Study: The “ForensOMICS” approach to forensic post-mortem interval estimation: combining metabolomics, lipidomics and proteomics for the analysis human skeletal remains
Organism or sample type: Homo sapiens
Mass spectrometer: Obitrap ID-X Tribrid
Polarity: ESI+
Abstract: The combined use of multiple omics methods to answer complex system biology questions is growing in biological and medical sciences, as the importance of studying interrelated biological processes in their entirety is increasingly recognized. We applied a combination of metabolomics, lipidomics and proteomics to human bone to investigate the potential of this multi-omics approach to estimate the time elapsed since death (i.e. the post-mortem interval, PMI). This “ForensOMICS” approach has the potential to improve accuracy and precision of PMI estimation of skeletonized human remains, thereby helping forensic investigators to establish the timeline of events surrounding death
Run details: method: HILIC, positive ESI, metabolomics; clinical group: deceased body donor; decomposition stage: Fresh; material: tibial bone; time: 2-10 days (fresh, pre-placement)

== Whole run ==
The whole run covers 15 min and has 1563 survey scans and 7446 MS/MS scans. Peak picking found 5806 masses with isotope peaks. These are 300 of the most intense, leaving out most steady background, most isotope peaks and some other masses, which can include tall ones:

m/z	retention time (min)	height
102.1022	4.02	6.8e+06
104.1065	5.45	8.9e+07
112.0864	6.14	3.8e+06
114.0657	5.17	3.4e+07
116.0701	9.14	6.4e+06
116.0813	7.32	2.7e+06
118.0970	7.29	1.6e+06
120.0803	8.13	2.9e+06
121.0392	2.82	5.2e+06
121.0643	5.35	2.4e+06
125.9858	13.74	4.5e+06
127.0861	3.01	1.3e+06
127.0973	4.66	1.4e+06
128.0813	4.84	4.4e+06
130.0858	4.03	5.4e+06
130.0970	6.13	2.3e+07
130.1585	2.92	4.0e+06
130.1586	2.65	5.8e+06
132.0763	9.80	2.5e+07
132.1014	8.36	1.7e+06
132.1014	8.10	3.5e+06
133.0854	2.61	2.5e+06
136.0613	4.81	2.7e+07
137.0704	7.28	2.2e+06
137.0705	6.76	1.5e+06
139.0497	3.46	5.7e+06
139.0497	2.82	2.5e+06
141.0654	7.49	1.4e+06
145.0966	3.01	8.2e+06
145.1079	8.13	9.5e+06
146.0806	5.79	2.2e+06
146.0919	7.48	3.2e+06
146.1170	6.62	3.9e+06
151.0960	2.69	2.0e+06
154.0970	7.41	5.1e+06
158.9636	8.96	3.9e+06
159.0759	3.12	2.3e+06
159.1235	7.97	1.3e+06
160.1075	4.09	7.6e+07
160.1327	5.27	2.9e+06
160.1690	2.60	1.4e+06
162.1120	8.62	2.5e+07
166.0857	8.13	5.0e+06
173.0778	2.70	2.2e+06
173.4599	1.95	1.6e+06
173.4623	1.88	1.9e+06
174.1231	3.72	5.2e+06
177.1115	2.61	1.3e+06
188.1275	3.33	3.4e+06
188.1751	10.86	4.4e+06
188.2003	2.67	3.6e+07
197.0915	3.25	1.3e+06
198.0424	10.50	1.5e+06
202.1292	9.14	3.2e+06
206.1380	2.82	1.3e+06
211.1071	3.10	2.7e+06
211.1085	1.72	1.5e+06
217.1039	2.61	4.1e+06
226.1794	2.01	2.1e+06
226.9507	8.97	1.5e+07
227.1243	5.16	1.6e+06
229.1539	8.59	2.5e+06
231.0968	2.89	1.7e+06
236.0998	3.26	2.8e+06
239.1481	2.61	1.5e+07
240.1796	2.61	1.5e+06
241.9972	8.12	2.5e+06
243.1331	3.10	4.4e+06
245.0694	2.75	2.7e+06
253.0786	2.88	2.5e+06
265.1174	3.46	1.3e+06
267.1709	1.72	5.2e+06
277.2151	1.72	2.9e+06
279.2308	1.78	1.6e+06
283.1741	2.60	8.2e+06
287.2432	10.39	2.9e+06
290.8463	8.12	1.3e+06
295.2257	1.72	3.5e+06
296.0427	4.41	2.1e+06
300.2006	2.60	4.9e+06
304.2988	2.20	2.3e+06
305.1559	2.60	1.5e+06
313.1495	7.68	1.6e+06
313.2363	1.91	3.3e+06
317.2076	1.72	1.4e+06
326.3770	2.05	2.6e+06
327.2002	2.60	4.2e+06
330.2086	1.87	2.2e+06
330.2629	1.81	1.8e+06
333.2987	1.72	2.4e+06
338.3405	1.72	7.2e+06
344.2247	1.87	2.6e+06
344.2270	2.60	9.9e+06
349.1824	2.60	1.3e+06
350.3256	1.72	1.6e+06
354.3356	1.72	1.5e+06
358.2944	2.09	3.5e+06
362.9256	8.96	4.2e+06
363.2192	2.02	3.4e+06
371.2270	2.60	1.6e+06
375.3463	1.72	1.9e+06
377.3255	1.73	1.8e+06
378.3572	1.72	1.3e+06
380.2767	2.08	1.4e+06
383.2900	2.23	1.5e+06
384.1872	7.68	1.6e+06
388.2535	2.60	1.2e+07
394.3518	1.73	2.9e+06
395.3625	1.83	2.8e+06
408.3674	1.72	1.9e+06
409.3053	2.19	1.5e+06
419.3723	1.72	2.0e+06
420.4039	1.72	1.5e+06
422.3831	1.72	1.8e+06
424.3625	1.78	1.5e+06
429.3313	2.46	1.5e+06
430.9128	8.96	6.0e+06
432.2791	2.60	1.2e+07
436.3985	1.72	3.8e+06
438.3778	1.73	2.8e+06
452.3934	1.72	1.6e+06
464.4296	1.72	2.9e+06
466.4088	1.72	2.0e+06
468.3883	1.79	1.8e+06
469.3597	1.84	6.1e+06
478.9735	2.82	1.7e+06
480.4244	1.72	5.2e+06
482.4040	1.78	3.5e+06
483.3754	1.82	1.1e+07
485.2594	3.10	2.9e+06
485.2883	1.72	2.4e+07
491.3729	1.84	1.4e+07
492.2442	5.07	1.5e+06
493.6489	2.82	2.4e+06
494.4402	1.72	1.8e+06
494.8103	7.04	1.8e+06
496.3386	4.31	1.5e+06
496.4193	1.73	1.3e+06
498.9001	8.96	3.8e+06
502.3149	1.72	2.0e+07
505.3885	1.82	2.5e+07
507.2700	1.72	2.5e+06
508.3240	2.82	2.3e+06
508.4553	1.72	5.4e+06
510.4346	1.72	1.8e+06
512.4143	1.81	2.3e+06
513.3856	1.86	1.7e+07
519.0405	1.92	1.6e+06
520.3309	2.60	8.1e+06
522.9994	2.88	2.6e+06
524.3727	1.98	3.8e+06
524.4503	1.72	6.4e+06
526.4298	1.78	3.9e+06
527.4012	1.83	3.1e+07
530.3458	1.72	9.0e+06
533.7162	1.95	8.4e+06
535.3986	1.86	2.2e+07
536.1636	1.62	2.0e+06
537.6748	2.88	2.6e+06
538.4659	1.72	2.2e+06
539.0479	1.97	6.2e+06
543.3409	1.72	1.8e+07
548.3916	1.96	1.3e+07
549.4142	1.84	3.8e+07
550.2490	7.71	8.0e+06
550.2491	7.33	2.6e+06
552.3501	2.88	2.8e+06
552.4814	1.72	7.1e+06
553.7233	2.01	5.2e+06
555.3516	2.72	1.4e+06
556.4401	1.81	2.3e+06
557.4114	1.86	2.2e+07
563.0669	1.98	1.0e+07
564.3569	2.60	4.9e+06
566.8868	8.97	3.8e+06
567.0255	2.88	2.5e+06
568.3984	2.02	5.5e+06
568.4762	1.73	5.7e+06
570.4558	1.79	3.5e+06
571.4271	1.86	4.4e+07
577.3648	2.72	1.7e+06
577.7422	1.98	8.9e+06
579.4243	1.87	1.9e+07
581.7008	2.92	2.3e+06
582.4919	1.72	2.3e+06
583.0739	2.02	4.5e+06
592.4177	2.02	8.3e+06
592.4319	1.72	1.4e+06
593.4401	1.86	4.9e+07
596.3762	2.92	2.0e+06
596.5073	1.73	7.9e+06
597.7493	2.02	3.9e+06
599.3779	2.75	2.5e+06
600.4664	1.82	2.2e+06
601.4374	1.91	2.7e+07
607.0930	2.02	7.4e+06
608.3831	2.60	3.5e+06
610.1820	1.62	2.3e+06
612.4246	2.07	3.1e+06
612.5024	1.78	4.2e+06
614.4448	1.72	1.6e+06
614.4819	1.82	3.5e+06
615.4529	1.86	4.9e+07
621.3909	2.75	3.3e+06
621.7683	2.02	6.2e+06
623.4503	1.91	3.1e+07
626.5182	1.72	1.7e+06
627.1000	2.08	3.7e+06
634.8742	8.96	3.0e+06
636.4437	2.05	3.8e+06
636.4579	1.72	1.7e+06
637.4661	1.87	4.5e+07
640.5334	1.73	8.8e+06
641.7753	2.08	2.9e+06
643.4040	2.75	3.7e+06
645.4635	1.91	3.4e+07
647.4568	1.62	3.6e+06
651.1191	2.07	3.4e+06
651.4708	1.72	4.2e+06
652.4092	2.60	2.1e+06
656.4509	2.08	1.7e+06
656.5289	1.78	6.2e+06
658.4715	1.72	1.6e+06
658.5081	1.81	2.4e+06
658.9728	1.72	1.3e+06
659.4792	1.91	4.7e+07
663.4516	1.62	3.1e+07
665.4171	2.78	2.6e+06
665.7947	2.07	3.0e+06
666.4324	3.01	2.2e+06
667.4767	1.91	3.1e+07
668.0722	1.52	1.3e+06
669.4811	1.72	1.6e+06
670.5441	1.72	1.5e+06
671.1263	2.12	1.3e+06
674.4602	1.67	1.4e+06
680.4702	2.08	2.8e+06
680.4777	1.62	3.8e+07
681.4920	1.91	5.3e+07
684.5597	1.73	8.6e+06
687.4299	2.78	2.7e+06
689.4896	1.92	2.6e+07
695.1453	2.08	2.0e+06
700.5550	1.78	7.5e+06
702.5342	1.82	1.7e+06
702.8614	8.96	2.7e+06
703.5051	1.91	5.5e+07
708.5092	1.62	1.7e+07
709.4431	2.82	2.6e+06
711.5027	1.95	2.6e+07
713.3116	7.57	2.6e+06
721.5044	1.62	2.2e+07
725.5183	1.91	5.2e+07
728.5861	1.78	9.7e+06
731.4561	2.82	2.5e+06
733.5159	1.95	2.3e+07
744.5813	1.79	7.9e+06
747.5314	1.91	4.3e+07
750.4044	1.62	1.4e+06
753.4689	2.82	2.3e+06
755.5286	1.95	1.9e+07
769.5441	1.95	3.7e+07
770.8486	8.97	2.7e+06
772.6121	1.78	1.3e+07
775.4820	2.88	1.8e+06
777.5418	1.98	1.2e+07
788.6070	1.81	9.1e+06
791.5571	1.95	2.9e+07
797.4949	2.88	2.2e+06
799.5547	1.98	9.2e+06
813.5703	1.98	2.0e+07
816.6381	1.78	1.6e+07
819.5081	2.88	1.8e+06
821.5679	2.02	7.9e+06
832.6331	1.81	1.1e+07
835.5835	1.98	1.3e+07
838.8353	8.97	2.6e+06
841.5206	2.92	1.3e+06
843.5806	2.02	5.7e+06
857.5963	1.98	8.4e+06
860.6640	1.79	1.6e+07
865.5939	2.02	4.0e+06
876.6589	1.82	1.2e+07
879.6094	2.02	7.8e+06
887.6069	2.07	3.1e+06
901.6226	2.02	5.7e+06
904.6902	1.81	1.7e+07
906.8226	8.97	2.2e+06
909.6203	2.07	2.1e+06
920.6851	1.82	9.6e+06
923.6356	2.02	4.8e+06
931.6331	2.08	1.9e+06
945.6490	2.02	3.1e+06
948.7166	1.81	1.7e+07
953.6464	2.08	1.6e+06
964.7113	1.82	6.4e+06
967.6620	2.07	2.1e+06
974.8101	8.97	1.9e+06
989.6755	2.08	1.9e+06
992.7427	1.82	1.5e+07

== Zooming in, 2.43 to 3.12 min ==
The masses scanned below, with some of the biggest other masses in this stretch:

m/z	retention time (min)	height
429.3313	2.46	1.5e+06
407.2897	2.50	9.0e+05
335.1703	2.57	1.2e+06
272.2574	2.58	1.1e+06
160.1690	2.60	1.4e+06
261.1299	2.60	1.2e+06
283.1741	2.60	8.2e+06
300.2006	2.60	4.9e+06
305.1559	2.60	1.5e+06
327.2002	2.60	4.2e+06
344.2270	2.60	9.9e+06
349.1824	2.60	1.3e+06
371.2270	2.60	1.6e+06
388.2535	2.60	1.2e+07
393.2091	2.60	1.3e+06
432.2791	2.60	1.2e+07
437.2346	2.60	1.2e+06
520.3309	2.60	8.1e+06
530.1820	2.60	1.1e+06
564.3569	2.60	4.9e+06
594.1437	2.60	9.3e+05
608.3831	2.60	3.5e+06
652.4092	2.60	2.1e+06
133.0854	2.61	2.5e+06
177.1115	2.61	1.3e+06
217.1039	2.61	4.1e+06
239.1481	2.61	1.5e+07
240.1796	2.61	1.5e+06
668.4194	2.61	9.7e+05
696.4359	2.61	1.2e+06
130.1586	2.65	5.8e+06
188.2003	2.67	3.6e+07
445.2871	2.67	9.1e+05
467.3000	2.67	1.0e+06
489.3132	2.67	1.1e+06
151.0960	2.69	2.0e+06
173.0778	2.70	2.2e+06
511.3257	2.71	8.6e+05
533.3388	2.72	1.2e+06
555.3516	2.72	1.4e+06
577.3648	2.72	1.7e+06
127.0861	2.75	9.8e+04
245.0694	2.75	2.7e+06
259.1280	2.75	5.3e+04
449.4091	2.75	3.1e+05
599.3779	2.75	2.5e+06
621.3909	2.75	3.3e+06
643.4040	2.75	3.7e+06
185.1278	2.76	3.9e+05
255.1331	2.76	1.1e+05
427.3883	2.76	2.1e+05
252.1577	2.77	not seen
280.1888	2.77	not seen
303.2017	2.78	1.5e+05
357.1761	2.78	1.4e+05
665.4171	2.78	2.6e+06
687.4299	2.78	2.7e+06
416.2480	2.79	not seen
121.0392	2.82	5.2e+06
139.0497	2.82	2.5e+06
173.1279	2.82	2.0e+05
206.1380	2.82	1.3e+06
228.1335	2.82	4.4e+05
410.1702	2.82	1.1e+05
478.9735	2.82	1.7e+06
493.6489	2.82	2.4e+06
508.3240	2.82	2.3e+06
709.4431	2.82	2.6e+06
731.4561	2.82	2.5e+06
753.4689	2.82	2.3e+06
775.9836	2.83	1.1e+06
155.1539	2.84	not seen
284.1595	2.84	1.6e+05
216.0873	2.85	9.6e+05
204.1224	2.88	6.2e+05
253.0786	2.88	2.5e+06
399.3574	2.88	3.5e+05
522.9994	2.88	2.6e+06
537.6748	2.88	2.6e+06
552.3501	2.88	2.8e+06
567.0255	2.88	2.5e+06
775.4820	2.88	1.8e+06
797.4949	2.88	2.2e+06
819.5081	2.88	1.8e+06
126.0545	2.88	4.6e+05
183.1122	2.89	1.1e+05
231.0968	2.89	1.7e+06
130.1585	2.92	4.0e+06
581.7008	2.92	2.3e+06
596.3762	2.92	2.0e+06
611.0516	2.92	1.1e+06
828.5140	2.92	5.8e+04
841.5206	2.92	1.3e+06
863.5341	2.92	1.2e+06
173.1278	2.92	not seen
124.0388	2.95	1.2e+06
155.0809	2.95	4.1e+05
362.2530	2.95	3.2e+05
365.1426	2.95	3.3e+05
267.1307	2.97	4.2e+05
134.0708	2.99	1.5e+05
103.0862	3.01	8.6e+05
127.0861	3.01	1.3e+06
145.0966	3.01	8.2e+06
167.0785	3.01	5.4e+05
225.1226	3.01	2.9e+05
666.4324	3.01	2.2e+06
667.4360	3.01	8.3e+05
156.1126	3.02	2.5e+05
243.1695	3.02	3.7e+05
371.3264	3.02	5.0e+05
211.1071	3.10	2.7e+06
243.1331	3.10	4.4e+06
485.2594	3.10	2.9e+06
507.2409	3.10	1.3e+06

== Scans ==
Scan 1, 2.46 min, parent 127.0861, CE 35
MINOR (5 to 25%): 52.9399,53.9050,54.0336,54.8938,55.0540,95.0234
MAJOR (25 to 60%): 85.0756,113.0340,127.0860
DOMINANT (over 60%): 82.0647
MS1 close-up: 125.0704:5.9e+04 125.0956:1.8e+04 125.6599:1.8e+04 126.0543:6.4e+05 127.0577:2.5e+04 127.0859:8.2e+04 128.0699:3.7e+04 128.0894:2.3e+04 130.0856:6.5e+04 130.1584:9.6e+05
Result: Mass differences fit C2H2O to 85.0756, CH3NO to 82.0647.

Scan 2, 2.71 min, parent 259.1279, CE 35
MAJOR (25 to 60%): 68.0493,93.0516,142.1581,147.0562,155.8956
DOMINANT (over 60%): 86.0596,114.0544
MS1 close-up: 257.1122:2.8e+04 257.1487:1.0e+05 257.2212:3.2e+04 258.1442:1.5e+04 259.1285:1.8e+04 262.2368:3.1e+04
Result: Ion formula probably C11H19N2O5+.
Structure candidates for C11H18N2O5 [M+H]+, most likely first: methyl 5-[[(2R)-2-acetamidopropanoyl]amino]-4-oxopentanoate, COC(=O)CCC(=O)CNC(=O)C(C)NC(C)=O, p=20%; CCCC(=O)N1CC(NCC(=O)O)CC1C(=O)O, p=4%; not listed, p=76%
Annotated peaks: 68.0493 C4H6N+; 86.0596 C4H8NO+; 114.0544 C5H8NO2+

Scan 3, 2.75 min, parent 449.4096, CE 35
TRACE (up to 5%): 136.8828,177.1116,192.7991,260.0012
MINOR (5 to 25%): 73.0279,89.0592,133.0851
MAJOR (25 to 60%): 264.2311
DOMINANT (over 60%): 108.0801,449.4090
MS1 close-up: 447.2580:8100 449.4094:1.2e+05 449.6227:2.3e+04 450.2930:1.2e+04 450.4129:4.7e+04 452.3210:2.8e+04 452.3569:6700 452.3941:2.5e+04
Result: No annotation.

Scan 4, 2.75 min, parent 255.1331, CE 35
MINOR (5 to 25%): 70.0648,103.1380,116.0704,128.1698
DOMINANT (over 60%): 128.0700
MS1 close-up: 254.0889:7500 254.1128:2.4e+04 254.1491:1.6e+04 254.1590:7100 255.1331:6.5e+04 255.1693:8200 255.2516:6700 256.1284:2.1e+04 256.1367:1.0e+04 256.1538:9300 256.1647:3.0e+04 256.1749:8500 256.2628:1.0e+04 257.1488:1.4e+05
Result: Ion formula probably C12H19N2O4+.
Annotated peaks: 70.0648 C4H8N+; 116.0704 C5H10NO2+; 128.0700 C6H10NO2+

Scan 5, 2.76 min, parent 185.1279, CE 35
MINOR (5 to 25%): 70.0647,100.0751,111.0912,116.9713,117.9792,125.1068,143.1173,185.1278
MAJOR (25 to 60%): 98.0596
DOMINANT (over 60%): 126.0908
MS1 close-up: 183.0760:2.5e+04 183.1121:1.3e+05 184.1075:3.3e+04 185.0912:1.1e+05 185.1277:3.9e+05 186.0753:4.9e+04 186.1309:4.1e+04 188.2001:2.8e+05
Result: [M+H]+ of C9H16N2O2, probably N-[3-(2-oxopyrrolidin-1-yl)propyl]acetamide, CC(=O)NCCCN1CCCC1=O. Class: Pyrrolidines.
Structure candidates for C9H16N2O2 [M+H]+, most likely first: N-[3-(2-oxopyrrolidin-1-yl)propyl]acetamide, CC(=O)NCCCN1CCCC1=O, p=76%; not listed, p=24%
Annotated peaks: 70.0647 C4H8N+ pyrrolinium (proline/pyrrolidine immonium); 98.0596 C5H8NO+ (loss of C4H9NO); 100.0751 C5H10NO+ (loss of C4H7NO); 111.0912 C6H11N2+ (loss of C3H6O2); 125.1068 C7H13N2+ (loss of C2H4O2); 126.0908 C7H12NO+ (piece *CCCN1CCCC1=O); 143.1173 C7H15N2O+ (loss of C2H2O); 185.1278 C9H17N2O2+ precursor

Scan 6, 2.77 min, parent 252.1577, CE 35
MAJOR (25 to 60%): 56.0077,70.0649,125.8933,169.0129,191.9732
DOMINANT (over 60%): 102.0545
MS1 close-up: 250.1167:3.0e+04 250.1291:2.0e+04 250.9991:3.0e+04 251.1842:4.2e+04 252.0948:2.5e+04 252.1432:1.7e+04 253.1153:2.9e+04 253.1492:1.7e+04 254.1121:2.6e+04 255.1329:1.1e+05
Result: Ion formula probably C14H22NO3+. This scan alone may not settle the call. Some main peaks are unassigned, so the spectrum may be mixed.

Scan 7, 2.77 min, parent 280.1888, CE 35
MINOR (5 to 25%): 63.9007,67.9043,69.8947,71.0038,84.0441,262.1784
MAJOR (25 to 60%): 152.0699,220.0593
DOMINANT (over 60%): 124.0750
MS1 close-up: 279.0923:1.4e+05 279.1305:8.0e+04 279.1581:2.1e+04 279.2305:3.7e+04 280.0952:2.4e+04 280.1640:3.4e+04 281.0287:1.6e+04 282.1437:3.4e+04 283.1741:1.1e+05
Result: C16H26NO3+; most likely C16H25NO3 as [M+H]+. No structure assigned. This scan alone may not settle the call.
Annotated peaks: 84.0441 C4H6NO+; 124.0750 C7H10NO+; 152.0699 C8H10NO2+; 262.1784 C16H24NO2+ (loss of H2O)

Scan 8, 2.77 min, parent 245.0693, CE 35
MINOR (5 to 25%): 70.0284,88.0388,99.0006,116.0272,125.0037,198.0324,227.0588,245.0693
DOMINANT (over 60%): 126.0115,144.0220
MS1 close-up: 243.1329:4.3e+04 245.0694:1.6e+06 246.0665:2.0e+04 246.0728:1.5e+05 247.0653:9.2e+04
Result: [M+H]+ of C8H12N4O3S; best candidate, uncertain: CON=C(C(=O)NCCO)c1csc(N)n1.
Structure candidates for C8H12N4O3S [M+H]+, most likely first: CON=C(C(=O)NCCO)c1csc(N)n1, p=56%; not listed, p=44%
Annotated peaks: 70.0284 C3H4NO+; 88.0388 C3H6NO2+; 99.0006 C3H3N2S+; 116.0272 C3H6N3S+; 126.0115 C4H4N3S+; 144.0220 C4H6N3OS+; 198.0324 C7H8N3O2S+ (loss of CH5NO); 227.0588 C8H11N4O2S+ (loss of H2O); 245.0693 C8H13N4O3S+ precursor

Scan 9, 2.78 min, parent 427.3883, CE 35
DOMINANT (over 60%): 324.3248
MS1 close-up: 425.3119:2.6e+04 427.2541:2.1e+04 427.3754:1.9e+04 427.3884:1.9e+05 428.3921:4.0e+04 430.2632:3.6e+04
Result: Tentatively carboxymethyl-dimethyl-[3-(octadecanoylamino)propyl]azanium, CCCCCCCCCCCCCCCCCC(=O)NCCC[N+](C)(C)CC(=O)[O-] or a related isomer (C25H50N2O3, [M+H]+).
Annotated peaks: 324.3248 C21H42NO+

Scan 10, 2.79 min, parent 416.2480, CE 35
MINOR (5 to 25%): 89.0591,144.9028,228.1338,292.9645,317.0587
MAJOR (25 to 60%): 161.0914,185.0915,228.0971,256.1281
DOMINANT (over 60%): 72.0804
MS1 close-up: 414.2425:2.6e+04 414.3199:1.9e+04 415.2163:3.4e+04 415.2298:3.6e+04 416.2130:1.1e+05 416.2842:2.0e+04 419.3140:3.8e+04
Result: Unassigned.

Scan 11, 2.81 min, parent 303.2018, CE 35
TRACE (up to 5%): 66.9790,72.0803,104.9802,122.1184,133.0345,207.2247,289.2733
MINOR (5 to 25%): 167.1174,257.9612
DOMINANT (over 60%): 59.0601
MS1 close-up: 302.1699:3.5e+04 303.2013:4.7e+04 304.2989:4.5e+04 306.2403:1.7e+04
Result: Formula candidates: C13H27N4O4+, score 0.44.

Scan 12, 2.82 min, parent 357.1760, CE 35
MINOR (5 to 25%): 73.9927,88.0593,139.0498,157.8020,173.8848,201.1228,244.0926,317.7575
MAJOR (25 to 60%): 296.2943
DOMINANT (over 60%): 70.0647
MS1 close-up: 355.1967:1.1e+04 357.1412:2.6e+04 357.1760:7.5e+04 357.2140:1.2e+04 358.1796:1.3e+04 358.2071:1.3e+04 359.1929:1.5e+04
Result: Not annotated.

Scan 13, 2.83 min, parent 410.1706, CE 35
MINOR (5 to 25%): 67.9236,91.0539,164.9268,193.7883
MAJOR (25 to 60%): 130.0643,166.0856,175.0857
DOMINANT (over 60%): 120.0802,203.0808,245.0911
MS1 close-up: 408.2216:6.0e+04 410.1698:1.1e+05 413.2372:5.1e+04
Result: C22H24N3O5+; most likely C22H23N3O5 as [M+H]+. No structure assigned.
Structure candidates for C22H23N3O5 [M+H]+, most likely first: O=C(CC1NC(=O)C(Cc2ccccc2)NC1=O)NC(Cc1ccccc1)C(=O)O (in silico), p=17%; not listed, p=83%
Annotated peaks: 91.0539 C7H7+; 120.0802 C8H10N+; 130.0643 C9H8N+; 166.0856 C9H12NO2+; 175.0857 C10H11N2O+; 203.0808 C11H11N2O2+; 245.0911 C13H13N2O3+

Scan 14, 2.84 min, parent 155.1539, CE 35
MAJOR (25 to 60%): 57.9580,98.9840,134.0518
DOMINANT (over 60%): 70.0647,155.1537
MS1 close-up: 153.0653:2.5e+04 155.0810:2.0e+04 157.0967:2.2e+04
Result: C9H19N2+; most likely C9H18N2 as [M+H]+. No structure assigned.

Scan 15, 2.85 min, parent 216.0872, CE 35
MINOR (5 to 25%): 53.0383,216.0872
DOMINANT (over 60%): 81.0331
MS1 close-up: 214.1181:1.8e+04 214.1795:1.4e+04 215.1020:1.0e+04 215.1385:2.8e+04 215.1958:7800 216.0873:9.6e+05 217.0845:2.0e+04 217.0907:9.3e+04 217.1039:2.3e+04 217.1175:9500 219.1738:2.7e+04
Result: Tentatively kinetin, c1coc(CNc2[nH]cnc3ncnc2-3)c1 or a related isomer (C10H9N5O, [M+H]+).
Structure candidates for C10H9N5O [M+H]+, most likely first: kinetin, c1coc(CNc2[nH]cnc3ncnc2-3)c1, p=48%; N-(furan-2-ylmethyl)-1H-pyrazolo[5,4-d]pyrimidin-4-amine, c1coc(CN=c2ncnc3[nH][nH]cc2-3)c1, p=14%; N-(furan-2-ylmethyl)-3,5-dihydropurin-6-imine, C1=NC(=NCc2ccco2)C2N=CN=C2N1, p=5%; not listed, p=33%
Annotated peaks: 53.0383 C4H5+; 81.0331 C5H5O+; 216.0872 C10H10N5O+ precursor

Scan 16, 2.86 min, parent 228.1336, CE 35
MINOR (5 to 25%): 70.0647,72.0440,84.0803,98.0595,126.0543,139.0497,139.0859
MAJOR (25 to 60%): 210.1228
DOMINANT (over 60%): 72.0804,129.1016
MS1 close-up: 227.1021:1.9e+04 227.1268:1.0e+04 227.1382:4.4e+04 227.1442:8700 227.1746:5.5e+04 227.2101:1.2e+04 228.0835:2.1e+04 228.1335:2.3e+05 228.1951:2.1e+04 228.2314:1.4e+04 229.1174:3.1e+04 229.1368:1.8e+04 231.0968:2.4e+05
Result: C10H18N3O3+; most likely C10H17N3O3 as [M+H]+. No structure assigned.
Annotated peaks: 70.0647 C4H8N+; 72.0440 C3H6NO+; 72.0804 C4H10N+; 84.0803 C5H10N+; 98.0595 C5H8NO+; 126.0543 C6H8NO2+; 129.1016 C6H13N2O+ (loss of C4H5NO2); 139.0497 C6H7N2O2+ (loss of C4H11NO); 139.0859 C7H11N2O+ (loss of C3H7NO2); 210.1228 C10H16N3O2+ (loss of H2O)

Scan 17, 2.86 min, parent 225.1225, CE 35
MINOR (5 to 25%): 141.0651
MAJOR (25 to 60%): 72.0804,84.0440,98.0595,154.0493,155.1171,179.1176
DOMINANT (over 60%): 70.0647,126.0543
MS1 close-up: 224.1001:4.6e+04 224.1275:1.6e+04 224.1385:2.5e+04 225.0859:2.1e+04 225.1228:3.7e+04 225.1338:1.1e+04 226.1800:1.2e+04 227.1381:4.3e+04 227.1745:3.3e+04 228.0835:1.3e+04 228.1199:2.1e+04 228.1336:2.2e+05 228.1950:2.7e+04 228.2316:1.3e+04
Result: C11H17N2O3+; most likely C11H16N2O3 as [M+H]+. No structure assigned.
Annotated peaks: 70.0647 C4H8N+; 72.0804 C4H10N+; 84.0440 C4H6NO+; 98.0595 C5H8NO+; 126.0543 C6H8NO2+ (loss of C5H9NO); 141.0651 C6H9N2O2+ (loss of C5H8O); 154.0493 C7H8NO3+ (loss of C4H9N); 155.1171 C8H15N2O+ (loss of C3H2O2); 179.1176 C10H15N2O+ (loss of CH2O2)

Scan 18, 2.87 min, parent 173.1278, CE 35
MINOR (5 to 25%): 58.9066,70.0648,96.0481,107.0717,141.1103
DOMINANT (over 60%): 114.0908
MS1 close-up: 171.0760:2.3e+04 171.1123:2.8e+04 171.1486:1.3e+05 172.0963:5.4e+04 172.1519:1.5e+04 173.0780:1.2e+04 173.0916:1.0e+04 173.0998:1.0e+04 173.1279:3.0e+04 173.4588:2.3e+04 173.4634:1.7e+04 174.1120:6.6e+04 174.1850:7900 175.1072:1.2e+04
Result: C8H17N2O2+; most likely C8H16N2O2 as [M+H]+. No structure assigned. The spectrum may be mixed.
Annotated peaks: 70.0648 C4H8N+; 114.0908 C6H12NO+ (loss of C2H5NO)

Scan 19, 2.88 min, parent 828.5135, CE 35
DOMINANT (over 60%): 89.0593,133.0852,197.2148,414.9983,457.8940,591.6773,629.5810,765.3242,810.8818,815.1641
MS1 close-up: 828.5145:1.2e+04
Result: Ion formula probably C36H78NO19+. This scan alone may not settle the call. Some main peaks are unassigned, so the spectrum may be mixed.

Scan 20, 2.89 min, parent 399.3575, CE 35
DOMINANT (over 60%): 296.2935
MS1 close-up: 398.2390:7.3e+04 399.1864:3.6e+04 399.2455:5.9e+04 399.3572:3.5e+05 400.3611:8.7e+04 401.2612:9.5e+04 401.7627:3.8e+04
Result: Likely pendecamaine, CCCCCCCCCCCCCCCC(=O)NCCC[N+](C)(C)CC(=O)[O-] or a close isomer (C23H46N2O3, [M+H]+).
Annotated peaks: 296.2935 C19H38NO+

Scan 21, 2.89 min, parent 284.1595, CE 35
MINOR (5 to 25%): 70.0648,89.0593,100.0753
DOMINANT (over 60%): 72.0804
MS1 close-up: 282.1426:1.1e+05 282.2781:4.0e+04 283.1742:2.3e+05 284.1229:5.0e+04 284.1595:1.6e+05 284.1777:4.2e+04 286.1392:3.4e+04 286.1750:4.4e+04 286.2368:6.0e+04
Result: Ion formula probably C13H22N3O4+.
Annotated peaks: 70.0648 C4H8N+; 72.0804 C4H10N+; 89.0593 C4H9O2+; 100.0753 C5H10NO+

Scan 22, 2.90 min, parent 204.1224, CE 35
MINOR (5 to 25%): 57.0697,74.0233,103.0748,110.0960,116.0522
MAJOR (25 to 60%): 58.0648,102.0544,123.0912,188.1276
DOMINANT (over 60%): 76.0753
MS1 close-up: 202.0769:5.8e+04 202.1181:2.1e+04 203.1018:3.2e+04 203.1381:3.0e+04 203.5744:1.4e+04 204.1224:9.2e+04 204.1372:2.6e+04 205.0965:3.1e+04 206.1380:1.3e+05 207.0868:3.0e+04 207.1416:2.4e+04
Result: The ion is C9H18NO4+.
Annotated peaks: 57.0697 C4H9+; 58.0648 C3H8N+; 74.0233 C2H4NO2+; 76.0753 C3H10NO+; 102.0544 C4H8NO2+; 103.0748 C5H11O2+; 110.0960 C7H12N+ (loss of C2H6O4)

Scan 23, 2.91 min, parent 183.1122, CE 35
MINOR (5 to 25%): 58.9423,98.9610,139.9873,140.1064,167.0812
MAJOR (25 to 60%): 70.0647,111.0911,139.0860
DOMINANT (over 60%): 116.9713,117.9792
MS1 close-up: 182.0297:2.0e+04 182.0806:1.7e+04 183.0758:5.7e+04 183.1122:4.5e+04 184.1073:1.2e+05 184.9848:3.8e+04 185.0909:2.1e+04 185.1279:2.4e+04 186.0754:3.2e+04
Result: Unknown. The spectrum may be mixed.

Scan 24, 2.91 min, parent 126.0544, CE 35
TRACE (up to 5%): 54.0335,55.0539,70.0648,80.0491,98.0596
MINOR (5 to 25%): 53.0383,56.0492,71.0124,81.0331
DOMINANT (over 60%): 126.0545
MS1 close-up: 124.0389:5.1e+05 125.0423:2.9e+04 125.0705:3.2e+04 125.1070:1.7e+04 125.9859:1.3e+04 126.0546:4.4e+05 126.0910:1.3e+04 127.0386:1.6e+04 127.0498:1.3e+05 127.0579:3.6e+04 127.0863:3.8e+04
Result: The ion is C6H8NO2+.
Annotated peaks: 53.0383 C4H5+ (loss of C2H3NO2); 54.0335 C3H4N+ (loss of C3H4O2); 55.0539 C4H7+ (loss of C2HNO2); 56.0492 C3H6N+ (loss of C3H2O2); 70.0648 C4H8N+ (loss of C2O2); 71.0124 C3H3O2+ (loss of C3H5N); 80.0491 C5H6N+ (loss of CH2O2); 81.0331 C5H5O+ (loss of CH3NO); 98.0596 C5H8NO+ (loss of CO); 126.0545 C6H8NO2+ precursor

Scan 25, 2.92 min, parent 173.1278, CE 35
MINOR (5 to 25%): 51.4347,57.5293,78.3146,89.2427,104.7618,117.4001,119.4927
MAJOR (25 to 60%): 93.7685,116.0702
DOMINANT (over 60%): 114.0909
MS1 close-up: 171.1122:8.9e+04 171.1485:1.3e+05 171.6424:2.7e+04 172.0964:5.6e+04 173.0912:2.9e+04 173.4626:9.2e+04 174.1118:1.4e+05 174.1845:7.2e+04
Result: The ion is C8H17N2O2+. This scan alone may not settle the call.

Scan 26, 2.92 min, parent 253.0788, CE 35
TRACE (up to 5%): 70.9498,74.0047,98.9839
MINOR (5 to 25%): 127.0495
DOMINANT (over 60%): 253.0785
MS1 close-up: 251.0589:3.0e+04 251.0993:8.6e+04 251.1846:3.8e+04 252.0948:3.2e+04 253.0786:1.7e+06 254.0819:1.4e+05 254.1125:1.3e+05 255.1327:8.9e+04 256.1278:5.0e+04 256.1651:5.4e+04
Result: C9H14N2NaO5+; most likely C9H14N2O5 as [M+Na]+. No structure assigned. This ion alone may not settle the call.
Annotated peaks: 127.0495 C5H7N2O2+; 253.0785 C9H14N2NaO5+ precursor

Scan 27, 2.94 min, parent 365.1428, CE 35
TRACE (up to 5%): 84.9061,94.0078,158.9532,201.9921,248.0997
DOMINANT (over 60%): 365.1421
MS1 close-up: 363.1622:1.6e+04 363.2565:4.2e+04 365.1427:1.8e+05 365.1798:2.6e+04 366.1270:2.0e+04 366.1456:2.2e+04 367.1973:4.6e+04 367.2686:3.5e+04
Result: Ion formula probably C14H22N4NaO6+. This ion alone may not settle the call.

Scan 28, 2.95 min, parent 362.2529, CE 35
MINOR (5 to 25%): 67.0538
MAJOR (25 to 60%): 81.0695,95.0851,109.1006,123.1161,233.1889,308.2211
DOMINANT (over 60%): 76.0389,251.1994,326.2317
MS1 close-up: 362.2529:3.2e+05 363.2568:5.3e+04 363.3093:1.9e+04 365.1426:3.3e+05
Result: C18H36NO6+; most likely C18H35NO6 as [M+H]+. No structure assigned.
Structure candidates for C18H35NO6 [M+H]+, most likely first: O=C(O)CNC(=O)CCCCCCCC(O)C(O)CCCCCCO (in silico), p=16%; not listed, p=84%
Annotated peaks: 67.0538 C5H7+; 76.0389 C2H6NO2+; 81.0695 C6H9+; 95.0851 C7H11+; 109.1006 C8H13+; 123.1161 C9H15+; 233.1889 C16H25O+; 251.1994 C16H27O2+; 308.2211 C18H30NO3+ (loss of 3 H2O); 326.2317 C18H32NO4+ (loss of 2 H2O)

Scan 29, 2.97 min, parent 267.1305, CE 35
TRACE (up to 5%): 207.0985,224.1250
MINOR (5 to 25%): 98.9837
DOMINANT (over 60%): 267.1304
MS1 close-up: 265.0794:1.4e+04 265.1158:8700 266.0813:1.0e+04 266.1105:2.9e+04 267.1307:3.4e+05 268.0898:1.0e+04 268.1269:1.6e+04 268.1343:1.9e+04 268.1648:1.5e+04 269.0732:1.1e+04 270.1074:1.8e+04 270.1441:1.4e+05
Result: Ion formula probably C11H20N2NaO4+.
Structure candidates for C11H20N2O4 [M+Na]+, most likely first: 10-(carbamoylamino)-10-oxodecanoic acid, NC(=O)NC(=O)CCCCCCCCC(=O)O, p=10%; not listed, p=90%
Annotated peaks: 207.0985 C10H16NaO3+ (loss of CH4N2O); 224.1250 C10H19NNaO3+ (loss of HNCO); 267.1304 C11H20N2NaO4+ precursor

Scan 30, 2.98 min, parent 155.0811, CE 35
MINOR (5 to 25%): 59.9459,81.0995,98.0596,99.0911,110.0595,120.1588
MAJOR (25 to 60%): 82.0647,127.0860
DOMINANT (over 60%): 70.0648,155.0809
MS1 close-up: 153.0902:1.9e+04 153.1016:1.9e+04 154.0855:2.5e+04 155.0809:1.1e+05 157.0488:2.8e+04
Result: Likely Cyclo-prolylglycine, O=C1NCC(=O)N2CCCC12 or a close isomer (C7H10N2O2, [M+H]+). Class: Carboxylic acids and derivatives.
Annotated peaks: 70.0648 C4H8N+ (loss of C3H3NO2); 82.0647 C5H8N+ (loss of C2H3NO2); 98.0596 C5H8NO+ (loss of C2H3NO); 99.0911 C5H11N2+ (loss of C2O2); 110.0595 C6H8NO+ (loss of CH3NO); 127.0860 C6H11N2O+ (loss of CO); 155.0809 C7H11N2O2+ precursor

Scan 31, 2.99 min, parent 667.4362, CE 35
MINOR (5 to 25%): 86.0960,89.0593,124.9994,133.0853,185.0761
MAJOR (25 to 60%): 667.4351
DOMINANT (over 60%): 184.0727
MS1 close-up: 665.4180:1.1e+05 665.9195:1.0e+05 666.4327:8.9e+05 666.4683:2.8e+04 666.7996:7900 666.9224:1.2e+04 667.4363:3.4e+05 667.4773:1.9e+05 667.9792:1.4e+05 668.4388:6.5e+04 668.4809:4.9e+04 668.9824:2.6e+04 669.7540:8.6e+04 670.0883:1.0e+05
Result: A weak lead: PC 25:1;O2, C33H64NO10P, [M+H]+. The selected precursor is its M+1 isotope peak. The spectrum may be mixed.

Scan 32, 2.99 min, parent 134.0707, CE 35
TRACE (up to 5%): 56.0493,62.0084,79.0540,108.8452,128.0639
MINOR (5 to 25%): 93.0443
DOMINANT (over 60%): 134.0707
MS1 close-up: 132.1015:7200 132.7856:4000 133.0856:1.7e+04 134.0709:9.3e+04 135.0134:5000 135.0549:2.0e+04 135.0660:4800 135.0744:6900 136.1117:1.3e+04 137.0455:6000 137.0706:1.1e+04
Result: The ion is C7H8N3+.
Annotated peaks: 56.0493 C3H6N+ (loss of C4H2N2); 79.0540 C6H7+ (loss of CHN3); 93.0443 C5H5N2+ (loss of C2H3N); 134.0707 C7H8N3+ precursor

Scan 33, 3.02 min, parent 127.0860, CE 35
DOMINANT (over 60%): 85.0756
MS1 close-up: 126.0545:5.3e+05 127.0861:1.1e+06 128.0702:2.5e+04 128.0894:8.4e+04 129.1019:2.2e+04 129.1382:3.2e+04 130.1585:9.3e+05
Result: C6H11N2O+; most likely C6H10N2O as [M+H]+. No structure assigned. This scan alone may not settle the call.
Annotated peaks: 85.0756 C4H9N2+ (loss of C2H2O)

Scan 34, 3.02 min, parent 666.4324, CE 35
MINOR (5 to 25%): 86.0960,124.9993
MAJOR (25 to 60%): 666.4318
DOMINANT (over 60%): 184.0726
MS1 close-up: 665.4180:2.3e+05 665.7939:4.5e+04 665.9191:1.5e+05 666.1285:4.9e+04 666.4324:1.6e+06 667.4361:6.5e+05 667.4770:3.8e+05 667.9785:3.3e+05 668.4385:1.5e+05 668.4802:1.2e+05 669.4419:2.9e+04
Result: [M+H]+ of PC 25:1;O2, C33H64NO10P.
Annotated peaks: 86.0960 C5H12N+; 124.9993 C2H6O4P+; 184.0726 C5H15NO4P+; 666.4318 C33H65NO10P+ precursor

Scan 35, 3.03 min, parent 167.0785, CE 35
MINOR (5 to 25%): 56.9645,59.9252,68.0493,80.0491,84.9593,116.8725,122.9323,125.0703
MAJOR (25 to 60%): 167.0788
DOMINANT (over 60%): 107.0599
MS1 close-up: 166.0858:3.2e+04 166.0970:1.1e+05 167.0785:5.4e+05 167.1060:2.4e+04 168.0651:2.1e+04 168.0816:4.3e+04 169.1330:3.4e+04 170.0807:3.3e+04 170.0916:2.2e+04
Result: C6H12N2NaO2+; most likely C6H12N2O2 as [M+Na]+. No structure assigned. This ion alone may not settle the call.
Annotated peaks: 68.0493 C4H6N+ (loss of C2H6NNaO2); 80.0491 C5H6N+; 107.0599 C6H7N2+; 125.0703 C6H9N2O+; 167.0788 C6H12N2NaO2+ precursor

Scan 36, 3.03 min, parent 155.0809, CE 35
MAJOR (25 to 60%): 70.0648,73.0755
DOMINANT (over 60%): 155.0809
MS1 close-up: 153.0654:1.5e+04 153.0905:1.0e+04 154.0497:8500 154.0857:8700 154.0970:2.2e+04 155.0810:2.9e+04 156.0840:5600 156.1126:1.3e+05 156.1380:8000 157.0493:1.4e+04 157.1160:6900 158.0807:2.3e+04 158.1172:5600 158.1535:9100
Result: C7H11N2O2+; most likely C7H10N2O2 as [M+H]+. No structure assigned. This scan alone may not settle the call.
Structure candidates for C7H10N2O2 [M+H]+, most likely first: Cyclo-prolylglycine, O=C1NCC(=O)N2CCCC12, p=32%; not listed, p=68%
Annotated peaks: 70.0648 C4H8N+ (loss of C3H3NO2); 73.0755 C3H9N2+ (loss of C4H2O2); 155.0809 C7H11N2O2+ precursor

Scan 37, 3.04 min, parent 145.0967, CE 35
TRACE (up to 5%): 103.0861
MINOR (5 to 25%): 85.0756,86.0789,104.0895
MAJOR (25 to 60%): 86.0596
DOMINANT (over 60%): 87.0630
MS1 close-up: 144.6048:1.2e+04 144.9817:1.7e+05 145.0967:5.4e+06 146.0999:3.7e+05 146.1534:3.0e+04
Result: Appears at about the same time as scan 35, and together they fit one molecule, C6H12N2O2, as [M+Na]+ there and [M+H]+ here. That would make the ion C6H13N2O2+.

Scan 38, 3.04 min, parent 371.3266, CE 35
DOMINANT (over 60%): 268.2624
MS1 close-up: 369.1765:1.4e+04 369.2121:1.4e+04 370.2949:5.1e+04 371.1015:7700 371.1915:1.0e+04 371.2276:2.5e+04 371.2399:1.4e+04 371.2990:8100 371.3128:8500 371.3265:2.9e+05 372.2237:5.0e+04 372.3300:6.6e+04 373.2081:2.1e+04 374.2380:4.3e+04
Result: The ion is C21H43N2O3+.
Annotated peaks: 268.2624 C17H34NO+

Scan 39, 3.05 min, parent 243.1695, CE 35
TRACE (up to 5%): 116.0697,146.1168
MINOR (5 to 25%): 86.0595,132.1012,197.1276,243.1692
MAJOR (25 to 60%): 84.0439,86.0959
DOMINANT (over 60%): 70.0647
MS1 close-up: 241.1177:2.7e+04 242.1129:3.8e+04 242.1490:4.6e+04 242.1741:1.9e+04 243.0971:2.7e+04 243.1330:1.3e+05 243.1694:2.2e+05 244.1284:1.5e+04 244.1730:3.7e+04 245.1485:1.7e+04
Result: C12H23N2O3+; most likely C12H22N2O3 as [M+H]+. No structure assigned.
Annotated peaks: 70.0647 C4H8N+; 84.0439 C4H6NO+; 86.0595 C4H8NO+; 86.0959 C5H12N+; 132.1012 C6H14NO2+; 197.1276 C10H17N2O2+ (loss of C2H6O); 243.1692 C12H23N2O3+ precursor

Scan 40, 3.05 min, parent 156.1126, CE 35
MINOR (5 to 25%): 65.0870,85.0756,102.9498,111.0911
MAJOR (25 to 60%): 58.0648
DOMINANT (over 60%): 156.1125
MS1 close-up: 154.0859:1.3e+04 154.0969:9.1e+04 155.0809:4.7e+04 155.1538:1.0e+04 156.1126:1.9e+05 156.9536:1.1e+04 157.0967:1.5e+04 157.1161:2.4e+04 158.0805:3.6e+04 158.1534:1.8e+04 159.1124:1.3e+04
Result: C7H14N3O+; most likely C7H13N3O as [M+H]+. No structure assigned.
Structure candidates, most likely first: C[N+]1(CCNC=O)C=NCC1 as [M]+, p=8%; 2,3,4,4a,6,7,8,8a-octahydro-1H-pyrido[3,4-b]pyrazin-5-one, O=C1NCCC2NCCNC12 as [M+H]+, p=4%; 1,2,3,6,7,8,9,9a-octahydropyrazino[1,2-a]pyrazin-4-one, O=C1CNCC2CNCCN12 as [M+H]+, p=3%; not listed, p=85%
Annotated peaks: 58.0648 C3H8N+ (loss of C4H6N2O); 85.0756 C4H9N2+ (loss of C3H5NO); 111.0911 C6H11N2+ (loss of CH3NO); 156.1125 C7H14N3O+ precursor

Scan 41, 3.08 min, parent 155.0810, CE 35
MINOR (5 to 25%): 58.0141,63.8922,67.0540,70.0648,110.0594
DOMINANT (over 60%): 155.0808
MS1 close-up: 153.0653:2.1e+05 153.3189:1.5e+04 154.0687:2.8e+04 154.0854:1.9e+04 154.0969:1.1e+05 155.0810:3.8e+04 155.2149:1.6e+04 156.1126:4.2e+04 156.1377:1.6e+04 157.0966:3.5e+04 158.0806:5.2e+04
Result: The ion is C7H11N2O2+.
Annotated peaks: 67.0540 C5H7+ (loss of C2H4N2O2); 70.0648 C4H8N+ (loss of C3H3NO2); 110.0594 C6H8NO+ (loss of CH3NO); 155.0808 C7H11N2O2+ precursor

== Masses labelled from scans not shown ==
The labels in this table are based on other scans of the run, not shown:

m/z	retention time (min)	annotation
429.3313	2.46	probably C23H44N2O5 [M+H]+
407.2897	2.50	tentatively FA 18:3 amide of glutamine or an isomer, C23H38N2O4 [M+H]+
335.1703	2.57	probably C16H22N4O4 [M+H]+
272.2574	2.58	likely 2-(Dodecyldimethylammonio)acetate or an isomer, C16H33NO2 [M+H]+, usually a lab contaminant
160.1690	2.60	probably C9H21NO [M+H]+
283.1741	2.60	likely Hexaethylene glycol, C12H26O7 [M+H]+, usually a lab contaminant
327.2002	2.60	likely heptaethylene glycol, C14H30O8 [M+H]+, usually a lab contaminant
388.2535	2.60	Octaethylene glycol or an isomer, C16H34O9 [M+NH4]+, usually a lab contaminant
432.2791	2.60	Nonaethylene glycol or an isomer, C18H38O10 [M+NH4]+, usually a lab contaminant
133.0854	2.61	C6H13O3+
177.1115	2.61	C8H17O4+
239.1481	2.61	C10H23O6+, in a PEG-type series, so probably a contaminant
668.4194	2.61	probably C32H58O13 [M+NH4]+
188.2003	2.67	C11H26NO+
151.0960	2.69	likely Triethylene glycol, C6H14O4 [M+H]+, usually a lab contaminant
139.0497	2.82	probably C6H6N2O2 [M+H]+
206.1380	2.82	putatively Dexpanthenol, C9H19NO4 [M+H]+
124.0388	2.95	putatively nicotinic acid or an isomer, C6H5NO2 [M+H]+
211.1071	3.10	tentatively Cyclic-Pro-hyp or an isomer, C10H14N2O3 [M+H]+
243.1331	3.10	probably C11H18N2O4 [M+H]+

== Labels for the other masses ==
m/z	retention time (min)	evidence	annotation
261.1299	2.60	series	likely a PEG-type polymer or detergent, in a series 44.026 Da apart in neutral mass
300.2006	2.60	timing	probably [M+NH4]+ of the molecule that gives 283.1741 (likely Hexaethylene glycol), usually a lab contaminant
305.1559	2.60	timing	probably [M+Na]+ of the molecule that gives 283.1741 (likely Hexaethylene glycol), usually a lab contaminant
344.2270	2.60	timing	probably [M+NH4]+ of the molecule that gives 327.2002 (likely heptaethylene glycol), usually a lab contaminant
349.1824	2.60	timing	probably [M+Na]+ of the molecule that gives 327.2002 (likely heptaethylene glycol), usually a lab contaminant
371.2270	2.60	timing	probably [M+H]+ of the molecule that gives 388.2535 (Octaethylene glycol or an isomer), usually a lab contaminant
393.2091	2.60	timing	probably [M+Na]+ of the molecule that gives 388.2535 (Octaethylene glycol or an isomer), usually a lab contaminant
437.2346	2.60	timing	probably [M+Na]+ of the molecule that gives 432.2791 (Nonaethylene glycol or an isomer), usually a lab contaminant
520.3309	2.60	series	likely a PEG-type polymer or detergent, in a series 44.026 Da apart in neutral mass
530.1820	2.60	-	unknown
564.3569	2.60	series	likely a PEG-type polymer or detergent, in a series 44.026 Da apart in neutral mass
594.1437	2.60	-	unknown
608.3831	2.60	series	likely a PEG-type polymer or detergent, in a series 44.026 Da apart in neutral mass
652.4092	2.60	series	likely a PEG-type polymer or detergent, in a series 44.026 Da apart in neutral mass
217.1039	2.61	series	likely a PEG-type polymer or detergent, in a series 44.026 Da apart in neutral mass
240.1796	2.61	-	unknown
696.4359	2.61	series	likely a PEG-type polymer or detergent, in a series 44.026 Da apart in neutral mass
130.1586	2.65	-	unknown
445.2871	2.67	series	likely a PEG-type polymer or detergent, in a series 44.026 Da apart in neutral mass
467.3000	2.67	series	likely a PEG-type polymer or detergent, in a series 44.026 Da apart in neutral mass
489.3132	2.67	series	likely a PEG-type polymer or detergent, in a series 44.026 Da apart in neutral mass
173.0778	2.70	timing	probably [M+Na]+ of the molecule that gives 151.0960 (likely Triethylene glycol), usually a lab contaminant
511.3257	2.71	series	likely a PEG-type polymer or detergent, in a series 44.026 Da apart in neutral mass
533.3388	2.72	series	likely a PEG-type polymer or detergent, in a series 44.026 Da apart in neutral mass
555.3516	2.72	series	likely a PEG-type polymer or detergent, in a series 44.026 Da apart in neutral mass
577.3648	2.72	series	likely a PEG-type polymer or detergent, in a series 44.026 Da apart in neutral mass
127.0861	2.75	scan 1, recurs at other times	unknown (perhaps background, or a peak's tail)
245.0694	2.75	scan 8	tentatively CON=C(C(=O)NCCO)c1csc(N)n1, C8H12N4O3S [M+H]+
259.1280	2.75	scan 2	tentatively C11H19N2O5+
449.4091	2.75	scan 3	unknown
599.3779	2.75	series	likely a PEG-type polymer or detergent, in a series 44.026 Da apart in neutral mass
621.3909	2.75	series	likely a PEG-type polymer or detergent, in a series 44.026 Da apart in neutral mass
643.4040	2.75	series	likely a PEG-type polymer or detergent, in a series 44.026 Da apart in neutral mass
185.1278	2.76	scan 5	likely N-[3-(2-oxopyrrolidin-1-yl)propyl]acetamide, C9H16N2O2 [M+H]+
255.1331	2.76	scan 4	tentatively C12H19N2O4+
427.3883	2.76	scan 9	tentatively carboxymethyl-dimethyl-[3-(octadecanoylamino)propyl]azanium or an isomer, C25H50N2O3 [M+H]+, usually a lab contaminant
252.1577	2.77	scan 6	tentatively C14H22NO3+ (the spectrum may be mixed) (not in the survey scan, so doubtful)
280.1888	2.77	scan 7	probably C16H25NO3 [M+H]+ (not in the survey scan, so doubtful)
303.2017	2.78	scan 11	unknown
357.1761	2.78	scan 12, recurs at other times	unknown (perhaps background, or a peak's tail)
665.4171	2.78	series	likely a PEG-type polymer or detergent, in a series 44.026 Da apart in neutral mass
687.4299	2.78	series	likely a PEG-type polymer or detergent, in a series 44.026 Da apart in neutral mass
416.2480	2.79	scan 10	unknown
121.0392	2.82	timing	probably [M+H-H2O]+ of the molecule that gives 139.0497 (C6H6N2O2)
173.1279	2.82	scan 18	probably C8H16N2O2 [M+H]+ (the spectrum may be mixed)
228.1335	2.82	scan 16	probably C10H17N3O3 [M+H]+
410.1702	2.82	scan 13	probably C22H23N3O5 [M+H]+
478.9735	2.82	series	likely a PEG-type polymer or detergent, in a series 44.026 Da apart in neutral mass
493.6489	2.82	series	likely a PEG-type polymer or detergent, in a series 44.026 Da apart in neutral mass
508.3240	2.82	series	likely a PEG-type polymer or detergent, in a series 44.026 Da apart in neutral mass
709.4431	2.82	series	likely a PEG-type polymer or detergent, in a series 44.026 Da apart in neutral mass
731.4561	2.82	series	likely a PEG-type polymer or detergent, in a series 44.026 Da apart in neutral mass
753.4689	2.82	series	likely a PEG-type polymer or detergent, in a series 44.026 Da apart in neutral mass
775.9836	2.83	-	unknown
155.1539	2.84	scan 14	probably C9H18N2 [M+H]+ (not in the survey scan, so doubtful)
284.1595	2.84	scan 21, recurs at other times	tentatively C13H22N3O4+ (perhaps background, or a peak's tail)
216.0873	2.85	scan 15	tentatively kinetin or an isomer, C10H9N5O [M+H]+
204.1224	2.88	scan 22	C9H18NO4+
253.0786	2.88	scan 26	probably C9H14N2O5 [M+Na]+
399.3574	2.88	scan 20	likely pendecamaine or an isomer, C23H46N2O3 [M+H]+, usually a lab contaminant
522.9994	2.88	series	likely a PEG-type polymer or detergent, in a series 44.026 Da apart in neutral mass
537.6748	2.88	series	likely a PEG-type polymer or detergent, in a series 44.026 Da apart in neutral mass
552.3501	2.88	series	likely a PEG-type polymer or detergent, in a series 44.026 Da apart in neutral mass
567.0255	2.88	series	likely a PEG-type polymer or detergent, in a series 44.026 Da apart in neutral mass
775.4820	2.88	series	likely a PEG-type polymer or detergent, in a series 44.026 Da apart in neutral mass
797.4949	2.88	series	likely a PEG-type polymer or detergent, in a series 44.026 Da apart in neutral mass
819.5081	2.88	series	likely a PEG-type polymer or detergent, in a series 44.026 Da apart in neutral mass
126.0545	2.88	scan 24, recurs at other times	C6H8NO2+ (perhaps background, or a peak's tail)
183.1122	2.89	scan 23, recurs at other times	unknown (perhaps background, or a peak's tail)
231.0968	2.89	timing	probably [M+H]+ of the molecule that gives 253.0786 (C9H14N2O5)
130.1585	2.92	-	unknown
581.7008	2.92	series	likely a PEG-type polymer or detergent, in a series 44.026 Da apart in neutral mass
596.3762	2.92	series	likely a PEG-type polymer or detergent, in a series 44.026 Da apart in neutral mass
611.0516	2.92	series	likely a PEG-type polymer or detergent, in a series 44.026 Da apart in neutral mass
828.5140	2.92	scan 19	tentatively C36H78NO19+ (the spectrum may be mixed)
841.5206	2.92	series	likely a PEG-type polymer or detergent, in a series 44.026 Da apart in neutral mass
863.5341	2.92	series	likely a PEG-type polymer or detergent, in a series 44.026 Da apart in neutral mass
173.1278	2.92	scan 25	probably C8H17N2O2+ (not in the survey scan, so doubtful)
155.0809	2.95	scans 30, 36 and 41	likely Cyclo-prolylglycine or an isomer, C7H10N2O2 [M+H]+
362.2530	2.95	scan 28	probably C18H35NO6 [M+H]+
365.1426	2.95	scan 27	tentatively C14H22N4NaO6+
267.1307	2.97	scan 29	tentatively C11H20N2NaO4+
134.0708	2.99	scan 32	C7H8N3+
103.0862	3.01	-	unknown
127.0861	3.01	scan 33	probably C6H10N2O [M+H]+
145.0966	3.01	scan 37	probably C6H12N2O2 [M+H]+ (the spectrum may be mixed)
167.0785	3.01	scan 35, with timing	probably [M+Na]+ of the molecule that gives 145.0966 (C6H12N2O2)
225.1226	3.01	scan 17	probably C11H16N2O3 [M+H]+
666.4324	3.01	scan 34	PC 25:1;O2, C33H64NO10P [M+H]+
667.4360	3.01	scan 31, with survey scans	probably an isotope peak of 666.4324
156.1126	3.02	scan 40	probably C7H13N3O [M+H]+
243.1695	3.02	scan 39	probably C12H22N2O3 [M+H]+
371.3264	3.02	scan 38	C21H43N2O3+
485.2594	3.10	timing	probably [2M+H]+ of the molecule that gives 243.1331 (C11H18N2O4)
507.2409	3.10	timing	probably [2M+Na]+ of the molecule that gives 243.1331 (C11H18N2O4)

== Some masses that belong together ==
- At 2.60 min, 2 masses probably come from one molecule, Nonaethylene glycol or an isomer (C18H38O10), usually a lab contaminant: 432.2791 [M+NH4]+ and 437.2346 [M+Na]+.
- At 2.60 min, 3 masses probably come from one molecule, Octaethylene glycol or an isomer (C16H34O9), usually a lab contaminant: 388.2535 [M+NH4]+, 371.2270 [M+H]+ and 393.2091 [M+Na]+.
- At 2.60 min, 3 masses probably come from one molecule, likely Hexaethylene glycol (C12H26O7), usually a lab contaminant: 283.1741 [M+H]+, 305.1559 [M+Na]+ and 300.2006 [M+NH4]+.
- At 2.60 min, 3 masses probably come from one molecule, likely heptaethylene glycol (C14H30O8), usually a lab contaminant: 327.2002 [M+H]+, 349.1824 [M+Na]+ and 344.2270 [M+NH4]+.
- At 2.69 min, 2 masses probably come from one molecule, likely Triethylene glycol (C6H14O4), usually a lab contaminant: 151.0960 [M+H]+ and 173.0778 [M+Na]+.
- At 2.82 min, 2 masses probably come from one molecule, C6H6N2O2: 139.0497 [M+H]+ and 121.0392 [M+H-H2O]+.
- At 2.88 min, 2 masses probably come from one molecule, C9H14N2O5: 253.0786 [M+Na]+ and 231.0968 [M+H]+.
- At 3.01 min, 2 masses probably come from one molecule, C6H12N2O2: 145.0966 [M+H]+ and 167.0785 [M+Na]+.
- At 3.10 min, 3 masses probably come from one molecule, C11H18N2O4: 243.1331 [M+H]+, 485.2594 [2M+H]+ and 507.2409 [2M+Na]+.